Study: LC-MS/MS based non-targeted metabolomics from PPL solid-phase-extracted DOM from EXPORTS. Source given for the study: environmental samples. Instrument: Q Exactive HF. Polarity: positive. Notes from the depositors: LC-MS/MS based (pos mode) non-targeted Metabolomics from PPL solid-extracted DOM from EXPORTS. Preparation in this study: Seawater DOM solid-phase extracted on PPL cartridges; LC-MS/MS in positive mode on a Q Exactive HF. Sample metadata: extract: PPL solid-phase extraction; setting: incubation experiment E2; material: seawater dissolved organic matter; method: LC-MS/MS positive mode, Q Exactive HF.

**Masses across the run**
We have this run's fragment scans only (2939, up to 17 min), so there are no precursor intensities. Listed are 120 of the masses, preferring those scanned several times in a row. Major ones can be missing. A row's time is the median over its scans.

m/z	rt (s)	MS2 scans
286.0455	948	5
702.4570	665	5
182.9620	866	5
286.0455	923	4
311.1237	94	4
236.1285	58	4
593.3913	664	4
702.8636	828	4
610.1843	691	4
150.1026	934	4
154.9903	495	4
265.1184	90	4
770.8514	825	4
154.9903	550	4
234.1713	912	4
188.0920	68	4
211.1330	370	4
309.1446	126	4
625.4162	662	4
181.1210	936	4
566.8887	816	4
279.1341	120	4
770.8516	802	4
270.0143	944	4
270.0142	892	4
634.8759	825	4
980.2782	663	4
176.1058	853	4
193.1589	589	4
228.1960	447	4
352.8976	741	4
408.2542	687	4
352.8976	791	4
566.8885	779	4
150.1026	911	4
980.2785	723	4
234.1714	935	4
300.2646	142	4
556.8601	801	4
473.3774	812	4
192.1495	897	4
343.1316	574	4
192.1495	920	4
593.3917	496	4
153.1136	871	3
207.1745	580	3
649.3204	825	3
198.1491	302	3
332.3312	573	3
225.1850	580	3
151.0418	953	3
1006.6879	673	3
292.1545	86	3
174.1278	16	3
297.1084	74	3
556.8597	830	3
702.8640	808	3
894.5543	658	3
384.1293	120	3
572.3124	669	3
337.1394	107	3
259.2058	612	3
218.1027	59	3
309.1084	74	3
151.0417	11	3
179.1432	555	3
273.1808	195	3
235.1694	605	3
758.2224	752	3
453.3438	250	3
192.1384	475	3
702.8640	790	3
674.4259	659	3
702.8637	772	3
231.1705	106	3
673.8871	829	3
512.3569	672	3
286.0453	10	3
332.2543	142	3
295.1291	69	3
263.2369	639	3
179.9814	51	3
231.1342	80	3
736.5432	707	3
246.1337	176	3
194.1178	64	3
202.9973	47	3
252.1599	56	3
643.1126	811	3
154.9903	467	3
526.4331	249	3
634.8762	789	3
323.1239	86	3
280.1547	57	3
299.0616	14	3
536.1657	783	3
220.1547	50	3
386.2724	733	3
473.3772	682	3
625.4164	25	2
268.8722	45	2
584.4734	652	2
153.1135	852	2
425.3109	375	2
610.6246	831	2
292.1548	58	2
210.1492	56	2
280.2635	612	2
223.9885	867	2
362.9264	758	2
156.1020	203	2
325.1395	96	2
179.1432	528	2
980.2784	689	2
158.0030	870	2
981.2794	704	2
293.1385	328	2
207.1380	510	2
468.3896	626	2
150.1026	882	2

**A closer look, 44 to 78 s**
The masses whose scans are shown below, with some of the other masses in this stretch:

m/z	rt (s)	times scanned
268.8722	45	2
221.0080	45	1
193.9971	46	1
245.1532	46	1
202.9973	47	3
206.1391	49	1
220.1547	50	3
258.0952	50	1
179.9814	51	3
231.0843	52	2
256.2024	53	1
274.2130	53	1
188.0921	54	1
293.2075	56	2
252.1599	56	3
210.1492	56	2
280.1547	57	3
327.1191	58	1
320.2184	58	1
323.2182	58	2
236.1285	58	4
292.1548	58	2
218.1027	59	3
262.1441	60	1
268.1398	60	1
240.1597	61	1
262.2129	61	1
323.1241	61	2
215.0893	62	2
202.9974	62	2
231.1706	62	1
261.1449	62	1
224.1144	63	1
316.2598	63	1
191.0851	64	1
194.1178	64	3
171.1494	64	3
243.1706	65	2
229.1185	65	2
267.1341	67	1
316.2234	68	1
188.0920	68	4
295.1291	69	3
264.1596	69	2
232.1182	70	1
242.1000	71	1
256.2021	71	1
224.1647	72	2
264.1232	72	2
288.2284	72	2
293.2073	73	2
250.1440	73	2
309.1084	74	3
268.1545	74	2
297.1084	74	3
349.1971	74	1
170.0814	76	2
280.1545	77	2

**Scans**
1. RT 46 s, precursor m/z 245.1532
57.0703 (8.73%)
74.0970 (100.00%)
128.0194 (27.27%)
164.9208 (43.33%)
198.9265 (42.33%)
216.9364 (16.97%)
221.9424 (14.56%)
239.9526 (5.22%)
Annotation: Small ions: 74.0970 C4H12N+, 57.0703 C4H9+.

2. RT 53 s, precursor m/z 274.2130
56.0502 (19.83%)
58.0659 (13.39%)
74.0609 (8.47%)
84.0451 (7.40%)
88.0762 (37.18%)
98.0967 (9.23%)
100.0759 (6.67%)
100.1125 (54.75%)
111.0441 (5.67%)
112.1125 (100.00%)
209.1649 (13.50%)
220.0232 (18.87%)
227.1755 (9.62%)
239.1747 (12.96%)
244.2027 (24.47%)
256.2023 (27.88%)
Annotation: Best ion formula, uncertain: C13H28N3O3+. This ion alone may not settle the call.
Peak formulas, by exact mass:
- m/z 256.2023 C13H26N3O2+
- m/z 244.2027 C12H26N3O2+
- m/z 227.1755 C12H23N2O2+
- m/z 209.1649 C12H21N2O+
- m/z 112.1125 C7H14N+
- m/z 111.0441 C6H7O2+
- m/z 100.1125 C6H14N+
- m/z 100.0759 C5H10NO+
- m/z 98.0967 C6H12N+
- m/z 88.0762 C4H10NO+
- m/z 84.0451 C4H6NO+
- m/z 74.0609 C3H8NO+
- m/z 58.0659 C3H8N+
- m/z 56.0502 C3H6N+

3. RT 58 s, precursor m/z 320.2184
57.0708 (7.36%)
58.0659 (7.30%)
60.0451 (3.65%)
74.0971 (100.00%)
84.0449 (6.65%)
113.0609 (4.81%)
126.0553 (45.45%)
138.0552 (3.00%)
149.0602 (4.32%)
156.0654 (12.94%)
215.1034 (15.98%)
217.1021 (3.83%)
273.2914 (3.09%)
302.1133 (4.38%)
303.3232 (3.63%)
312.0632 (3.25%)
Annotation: Best ion formula, uncertain: C14H30N3O5+. This ion alone may not settle the call.
Peak formulas, by exact mass:
- m/z 156.0654 C7H10NO3+
- m/z 149.0602 C9H9O2+
- m/z 126.0553 C6H8NO2+
- m/z 113.0609 C6H9O2+
- m/z 84.0449 C4H6NO+
- m/z 74.0971 C4H12N+
- m/z 58.0659 C3H8N+
- m/z 57.0708 C4H9+

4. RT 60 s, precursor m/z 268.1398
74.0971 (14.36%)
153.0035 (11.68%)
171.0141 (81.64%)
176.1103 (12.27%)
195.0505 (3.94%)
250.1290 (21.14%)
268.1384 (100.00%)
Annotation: Mass differences fit H2O to 250.1290. Small ions: 74.0971 C4H12N+.

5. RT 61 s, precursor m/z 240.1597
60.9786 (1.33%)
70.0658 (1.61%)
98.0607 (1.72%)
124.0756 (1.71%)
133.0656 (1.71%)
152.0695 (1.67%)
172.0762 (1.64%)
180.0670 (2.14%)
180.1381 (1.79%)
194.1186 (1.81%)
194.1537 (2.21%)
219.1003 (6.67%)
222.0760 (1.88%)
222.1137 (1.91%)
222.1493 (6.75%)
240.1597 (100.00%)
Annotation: The ion is C13H22NO3+.

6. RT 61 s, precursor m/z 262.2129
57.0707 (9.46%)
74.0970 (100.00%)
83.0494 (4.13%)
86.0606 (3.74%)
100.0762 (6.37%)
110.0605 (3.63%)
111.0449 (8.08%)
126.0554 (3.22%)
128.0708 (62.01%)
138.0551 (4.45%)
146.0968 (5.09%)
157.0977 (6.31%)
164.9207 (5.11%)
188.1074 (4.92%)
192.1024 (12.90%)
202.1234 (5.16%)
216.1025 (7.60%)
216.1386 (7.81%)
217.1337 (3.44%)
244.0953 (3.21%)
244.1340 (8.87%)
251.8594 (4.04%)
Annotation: Best ion formula, uncertain: C12H28N3O3+. This ion alone may not settle the call.
Peak formulas, by exact mass:
- m/z 138.0551 C7H8NO2+
- m/z 128.0708 C6H10NO2+
- m/z 111.0449 C6H7O2+
- m/z 100.0762 C5H10NO+
- m/z 83.0494 C5H7O+
- m/z 74.0970 C4H12N+
- m/z 57.0707 C4H9+

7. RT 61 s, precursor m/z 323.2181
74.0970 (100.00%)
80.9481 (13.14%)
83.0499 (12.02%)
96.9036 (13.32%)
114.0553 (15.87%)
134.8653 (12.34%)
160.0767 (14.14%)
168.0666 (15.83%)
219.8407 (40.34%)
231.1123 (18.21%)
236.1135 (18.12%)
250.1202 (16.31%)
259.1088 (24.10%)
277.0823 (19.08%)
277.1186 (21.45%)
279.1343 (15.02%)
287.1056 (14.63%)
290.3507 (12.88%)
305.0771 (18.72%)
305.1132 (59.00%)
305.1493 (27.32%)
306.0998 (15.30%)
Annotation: Small ions: 114.0553 C5H8NO2+, 74.0970 C4H12N+.

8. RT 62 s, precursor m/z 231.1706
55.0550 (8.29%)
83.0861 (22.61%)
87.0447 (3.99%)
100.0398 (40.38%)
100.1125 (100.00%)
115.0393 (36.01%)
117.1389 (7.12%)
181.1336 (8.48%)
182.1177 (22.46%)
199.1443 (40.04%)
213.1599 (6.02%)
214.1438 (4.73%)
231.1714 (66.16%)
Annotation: Tentatively methyl 4-(6-aminohexylamino)-4-oxobutanoate, COC(=O)CCC(=O)NCCCCCCN (C11H22N2O3, [M+H]+).
Ranked candidates for C11H22N2O3 [M+H]+:
- 57% methyl 4-(6-aminohexylamino)-4-oxobutanoate, COC(=O)CCC(=O)NCCCCCCN
- 6% 5-(6-aminohexylamino)-5-oxopentanoic acid, NCCCCCCNC(=O)CCCC(=O)O
- 37% none of these
Peak formulas, by exact mass:
- m/z 231.1714 C11H23N2O3+ (precursor)
- m/z 214.1438 C11H20NO3+
- m/z 213.1599 C11H21N2O2+
- m/z 199.1443 C10H19N2O2+
- m/z 182.1177 C10H16NO2+
- m/z 181.1336 C10H17N2O+
- m/z 117.1389 C6H17N2+
- m/z 115.0393 C5H7O3+
- m/z 100.1125 C6H14N+
- m/z 100.0398 C4H6NO2+
- m/z 83.0861 C6H11+
- m/z 55.0550 C4H7+

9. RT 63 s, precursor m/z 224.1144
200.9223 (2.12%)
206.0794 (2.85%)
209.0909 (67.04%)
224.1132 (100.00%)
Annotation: No annotation.

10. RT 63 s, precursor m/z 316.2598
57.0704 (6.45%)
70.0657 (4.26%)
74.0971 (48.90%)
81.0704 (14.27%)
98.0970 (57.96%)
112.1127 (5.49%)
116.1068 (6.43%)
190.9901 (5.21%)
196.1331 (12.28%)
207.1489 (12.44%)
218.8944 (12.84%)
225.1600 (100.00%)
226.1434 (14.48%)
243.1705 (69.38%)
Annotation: Small ions: 112.1127 C7H14N+, 98.0970 C6H12N+, 81.0704 C6H9+, 74.0971 C4H12N+, 57.0704 C4H9+. Tentative formulas, best first: C16H34N3O3+, score 0.34.

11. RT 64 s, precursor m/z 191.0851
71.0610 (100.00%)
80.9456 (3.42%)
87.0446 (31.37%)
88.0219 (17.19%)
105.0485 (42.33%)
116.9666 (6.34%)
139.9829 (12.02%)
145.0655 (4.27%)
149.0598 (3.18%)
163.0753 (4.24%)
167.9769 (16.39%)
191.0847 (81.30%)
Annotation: Ion C7H15N2O2S+, likely [M+H]+ of C7H14N2O2S; structure open.
Peak formulas, by exact mass:
- m/z 191.0847 C7H15N2O2S+ (precursor)
- m/z 105.0485 C3H9N2S+
- m/z 88.0219 C3H6NS+
- m/z 87.0446 C4H7O2+
- m/z 71.0610 C3H7N2+

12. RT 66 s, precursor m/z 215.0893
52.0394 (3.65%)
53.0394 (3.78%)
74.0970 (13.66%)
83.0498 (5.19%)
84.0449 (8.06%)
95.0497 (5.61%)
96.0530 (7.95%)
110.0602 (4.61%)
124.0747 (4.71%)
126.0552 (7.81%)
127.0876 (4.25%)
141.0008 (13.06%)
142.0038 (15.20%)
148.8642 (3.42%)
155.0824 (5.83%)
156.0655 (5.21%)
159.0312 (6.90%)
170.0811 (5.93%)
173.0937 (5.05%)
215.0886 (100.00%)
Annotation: Small ions: 155.0824 C7H11N2O2+, 110.0602 C6H8NO+, 84.0449 C4H6NO+.

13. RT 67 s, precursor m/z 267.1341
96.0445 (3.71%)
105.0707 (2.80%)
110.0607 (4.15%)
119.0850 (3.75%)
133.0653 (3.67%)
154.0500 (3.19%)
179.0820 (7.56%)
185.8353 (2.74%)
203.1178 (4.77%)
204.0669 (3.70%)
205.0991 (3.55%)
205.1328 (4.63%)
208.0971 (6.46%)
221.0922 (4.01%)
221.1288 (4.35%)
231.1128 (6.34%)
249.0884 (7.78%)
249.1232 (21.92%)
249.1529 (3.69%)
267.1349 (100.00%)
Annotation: Ion C13H19N2O4+, likely [M+H]+ of C13H18N2O4; structure open.
Ranked candidates for C13H18N2O4 [M+H]+:
- 17% COc1cc(OC)nc(C2CCCCC2C(=O)O)n1
- 83% none of these
Peak formulas, by exact mass:
- m/z 267.1349 C13H19N2O4+ (precursor)
- m/z 249.1232 C13H17N2O3+
- m/z 231.1128 C13H15N2O2+
- m/z 221.1288 C12H17N2O2+
- m/z 221.0922 C11H13N2O3+
- m/z 208.0971 C11H14NO3+
- m/z 204.0669 C11H10NO3+
- m/z 203.1178 C12H15N2O+
- m/z 179.0820 C9H11N2O2+
- m/z 154.0500 C7H8NO3+
- m/z 133.0653 C9H9O+
- m/z 119.0850 C9H11+
- m/z 110.0607 C6H8NO+
- m/z 105.0707 C8H9+
- m/z 96.0445 C5H6NO+

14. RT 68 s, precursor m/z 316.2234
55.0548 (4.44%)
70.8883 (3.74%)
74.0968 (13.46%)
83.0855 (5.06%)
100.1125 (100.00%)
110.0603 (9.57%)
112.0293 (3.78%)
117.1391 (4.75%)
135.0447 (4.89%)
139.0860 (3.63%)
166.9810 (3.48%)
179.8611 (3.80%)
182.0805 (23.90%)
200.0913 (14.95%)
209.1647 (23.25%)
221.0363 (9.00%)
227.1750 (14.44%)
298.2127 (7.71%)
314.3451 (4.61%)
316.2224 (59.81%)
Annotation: Ion C15H30N3O4+, likely [M+H]+ of C15H29N3O4; structure open. A better scan would help confirm this.
Peak formulas, by exact mass:
- m/z 316.2224 C15H30N3O4+ (precursor)
- m/z 298.2127 C15H28N3O3+
- m/z 209.1647 C12H21N2O+
- m/z 135.0447 C8H7O2+
- m/z 117.1391 C6H17N2+
- m/z 110.0603 C6H8NO+
- m/z 100.1125 C6H14N+
- m/z 83.0855 C6H11+
- m/z 74.0968 C4H12N+
- m/z 55.0548 C4H7+

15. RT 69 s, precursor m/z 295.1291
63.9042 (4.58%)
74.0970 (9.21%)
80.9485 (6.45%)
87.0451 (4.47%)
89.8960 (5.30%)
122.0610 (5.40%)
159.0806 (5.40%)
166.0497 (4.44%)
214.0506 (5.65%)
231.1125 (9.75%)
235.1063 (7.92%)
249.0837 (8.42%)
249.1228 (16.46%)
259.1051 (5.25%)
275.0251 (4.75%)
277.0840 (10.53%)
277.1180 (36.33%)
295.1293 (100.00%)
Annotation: Ion C14H19N2O5+, likely [M+H]+ of C14H18N2O5; structure open.

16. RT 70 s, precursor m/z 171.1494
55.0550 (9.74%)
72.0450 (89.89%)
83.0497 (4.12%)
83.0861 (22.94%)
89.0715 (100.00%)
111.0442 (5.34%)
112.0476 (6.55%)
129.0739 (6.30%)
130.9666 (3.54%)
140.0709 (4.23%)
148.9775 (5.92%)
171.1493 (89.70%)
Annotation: Ion C9H19N2O+, likely [M+H]+ of C9H18N2O; structure open.
Ranked candidates for C9H18N2O [M+H]+:
- 14% 3-Cyclohexyl-1,1-dimethylurea, CN(C)C(=O)NC1CCCCC1
- 86% none of these
Peak formulas, by exact mass:
- m/z 171.1493 C9H19N2O+ (precursor)
- m/z 89.0715 C3H9N2O+
- m/z 83.0861 C6H11+
- m/z 83.0497 C5H7O+
- m/z 72.0450 C3H6NO+
- m/z 55.0550 C4H7+

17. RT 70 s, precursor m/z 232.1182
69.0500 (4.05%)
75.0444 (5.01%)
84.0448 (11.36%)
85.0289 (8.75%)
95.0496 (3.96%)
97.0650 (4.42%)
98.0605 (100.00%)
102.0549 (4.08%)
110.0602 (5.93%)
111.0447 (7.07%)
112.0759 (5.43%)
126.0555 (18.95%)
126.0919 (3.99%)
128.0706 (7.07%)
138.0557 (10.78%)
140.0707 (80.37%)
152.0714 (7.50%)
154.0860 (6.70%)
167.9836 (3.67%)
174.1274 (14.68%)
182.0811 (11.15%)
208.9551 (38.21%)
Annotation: Best ion formula, uncertain: C10H18NO5+.
Peak formulas, by exact mass:
- m/z 182.0811 C9H12NO3+
- m/z 154.0860 C8H12NO2+
- m/z 152.0714 C8H10NO2+
- m/z 140.0707 C7H10NO2+
- m/z 138.0557 C7H8NO2+
- m/z 128.0706 C6H10NO2+
- m/z 126.0555 C6H8NO2+
- m/z 112.0759 C6H10NO+
- m/z 111.0447 C6H7O2+
- m/z 110.0602 C6H8NO+
- m/z 102.0549 C4H8NO2+
- m/z 98.0605 C5H8NO+
- m/z 97.0650 C6H9O+
- m/z 85.0289 C4H5O2+
- m/z 84.0448 C4H6NO+
- m/z 75.0444 C3H7O2+

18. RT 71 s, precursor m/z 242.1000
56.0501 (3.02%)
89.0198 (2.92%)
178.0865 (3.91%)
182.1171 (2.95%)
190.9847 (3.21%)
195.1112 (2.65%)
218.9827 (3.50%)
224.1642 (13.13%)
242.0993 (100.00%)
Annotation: The ion is C9H17NNaO5+. This ion alone may not settle the call.

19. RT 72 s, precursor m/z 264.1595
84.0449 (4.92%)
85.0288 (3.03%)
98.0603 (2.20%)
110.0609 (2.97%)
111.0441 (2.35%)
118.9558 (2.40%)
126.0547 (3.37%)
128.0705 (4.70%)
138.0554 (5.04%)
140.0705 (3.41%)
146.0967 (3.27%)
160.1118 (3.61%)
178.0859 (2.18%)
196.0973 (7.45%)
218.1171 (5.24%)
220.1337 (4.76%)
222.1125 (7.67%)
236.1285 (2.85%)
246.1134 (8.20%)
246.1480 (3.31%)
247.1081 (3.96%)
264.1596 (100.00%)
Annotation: Ion C15H22NO3+, likely [M+H]+ of C15H21NO3; structure open.
Peak formulas, by exact mass:
- m/z 264.1596 C15H22NO3+ (precursor)
- m/z 236.1285 C13H18NO3+
- m/z 222.1125 C12H16NO3+
- m/z 220.1337 C13H18NO2+
- m/z 196.0973 C10H14NO3+
- m/z 178.0859 C10H12NO2+
- m/z 160.1118 C11H14N+
- m/z 146.0967 C10H12N+
- m/z 140.0705 C7H10NO2+
- m/z 138.0554 C7H8NO2+
- m/z 128.0705 C6H10NO2+
- m/z 126.0547 C6H8NO2+
- m/z 111.0441 C6H7O2+
- m/z 110.0609 C6H8NO+
- m/z 98.0603 C5H8NO+
- m/z 85.0288 C4H5O2+
- m/z 84.0449 C4H6NO+

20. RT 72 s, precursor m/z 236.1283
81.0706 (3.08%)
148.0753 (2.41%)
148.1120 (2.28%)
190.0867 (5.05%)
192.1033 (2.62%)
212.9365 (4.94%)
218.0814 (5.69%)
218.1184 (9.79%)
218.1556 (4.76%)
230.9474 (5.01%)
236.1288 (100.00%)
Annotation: Ion C13H18NO3+, likely [M+H]+ of C13H17NO3; structure open.
Peak formulas, by exact mass:
- m/z 236.1288 C13H18NO3+ (precursor)
- m/z 218.1184 C13H16NO2+
- m/z 192.1033 C11H14NO2+
- m/z 190.0867 C11H12NO2+
- m/z 148.1120 C10H14N+
- m/z 148.0753 C9H10NO+
- m/z 81.0706 C6H9+

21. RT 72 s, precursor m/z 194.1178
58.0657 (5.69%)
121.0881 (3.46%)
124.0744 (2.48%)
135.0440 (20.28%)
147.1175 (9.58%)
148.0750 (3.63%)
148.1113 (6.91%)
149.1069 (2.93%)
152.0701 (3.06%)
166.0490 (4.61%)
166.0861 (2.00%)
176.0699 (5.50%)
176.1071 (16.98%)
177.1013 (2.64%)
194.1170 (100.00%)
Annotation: Ion C11H16NO2+, likely [M+H]+ of C11H15NO2; structure open. A better scan would help confirm this.
Peak formulas, by exact mass:
- m/z 194.1170 C11H16NO2+ (precursor)
- m/z 176.1071 C11H14NO+
- m/z 166.0861 C9H12NO2+
- m/z 135.0440 C8H7O2+
- m/z 121.0881 C8H11N+•
- m/z 58.0657 C3H8N+

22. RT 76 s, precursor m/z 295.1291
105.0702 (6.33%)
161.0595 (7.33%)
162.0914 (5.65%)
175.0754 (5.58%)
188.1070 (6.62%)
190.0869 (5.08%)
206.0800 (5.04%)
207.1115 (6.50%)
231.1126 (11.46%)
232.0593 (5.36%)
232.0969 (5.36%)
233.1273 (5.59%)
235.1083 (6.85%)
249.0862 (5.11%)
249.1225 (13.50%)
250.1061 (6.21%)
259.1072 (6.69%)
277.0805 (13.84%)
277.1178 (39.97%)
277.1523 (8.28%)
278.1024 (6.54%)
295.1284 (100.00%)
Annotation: The ion is C14H19N2O5+.

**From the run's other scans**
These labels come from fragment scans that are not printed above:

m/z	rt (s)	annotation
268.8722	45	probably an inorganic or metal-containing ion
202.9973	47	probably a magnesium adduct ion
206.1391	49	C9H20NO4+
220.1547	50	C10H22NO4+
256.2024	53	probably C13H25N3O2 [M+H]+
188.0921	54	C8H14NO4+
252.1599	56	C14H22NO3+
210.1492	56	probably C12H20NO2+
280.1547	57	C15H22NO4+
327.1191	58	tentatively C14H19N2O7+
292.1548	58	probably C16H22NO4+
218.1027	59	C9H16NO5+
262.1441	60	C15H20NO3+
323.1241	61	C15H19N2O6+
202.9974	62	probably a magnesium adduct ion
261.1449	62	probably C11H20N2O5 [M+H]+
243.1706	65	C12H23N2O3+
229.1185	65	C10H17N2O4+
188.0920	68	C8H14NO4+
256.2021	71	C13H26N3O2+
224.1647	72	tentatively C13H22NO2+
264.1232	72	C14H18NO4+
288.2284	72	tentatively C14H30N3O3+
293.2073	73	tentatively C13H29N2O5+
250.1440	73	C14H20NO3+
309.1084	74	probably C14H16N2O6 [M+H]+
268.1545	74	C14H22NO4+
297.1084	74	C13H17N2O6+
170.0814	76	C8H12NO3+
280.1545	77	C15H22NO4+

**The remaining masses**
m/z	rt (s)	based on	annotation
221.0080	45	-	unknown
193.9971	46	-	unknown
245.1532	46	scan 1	unknown
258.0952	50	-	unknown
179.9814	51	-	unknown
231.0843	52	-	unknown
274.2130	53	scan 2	tentatively C13H28N3O3+
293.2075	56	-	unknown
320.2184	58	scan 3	tentatively C14H30N3O5+
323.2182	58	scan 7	unknown
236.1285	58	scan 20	probably C13H17NO3 [M+H]+
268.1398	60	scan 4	unknown
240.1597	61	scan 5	probably C13H22NO3+
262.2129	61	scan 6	tentatively C12H28N3O3+
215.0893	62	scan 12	unknown
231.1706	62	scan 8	tentatively methyl 4-(6-aminohexylamino)-4-oxobutanoate, C11H22N2O3 [M+H]+, usually a lab contaminant
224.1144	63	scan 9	unknown
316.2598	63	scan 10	unknown
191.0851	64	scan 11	probably C7H14N2O2S [M+H]+
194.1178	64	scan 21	probably C11H15NO2 [M+H]+
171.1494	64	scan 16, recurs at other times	probably C9H18N2O [M+H]+ (perhaps background, or a peak's tail)
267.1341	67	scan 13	probably C13H18N2O4 [M+H]+
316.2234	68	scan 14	probably C15H29N3O4 [M+H]+
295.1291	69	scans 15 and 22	probably C14H18N2O5 [M+H]+
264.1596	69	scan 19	probably C15H21NO3 [M+H]+
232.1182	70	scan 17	tentatively C10H18NO5+
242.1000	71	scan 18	probably C9H17NNaO5+
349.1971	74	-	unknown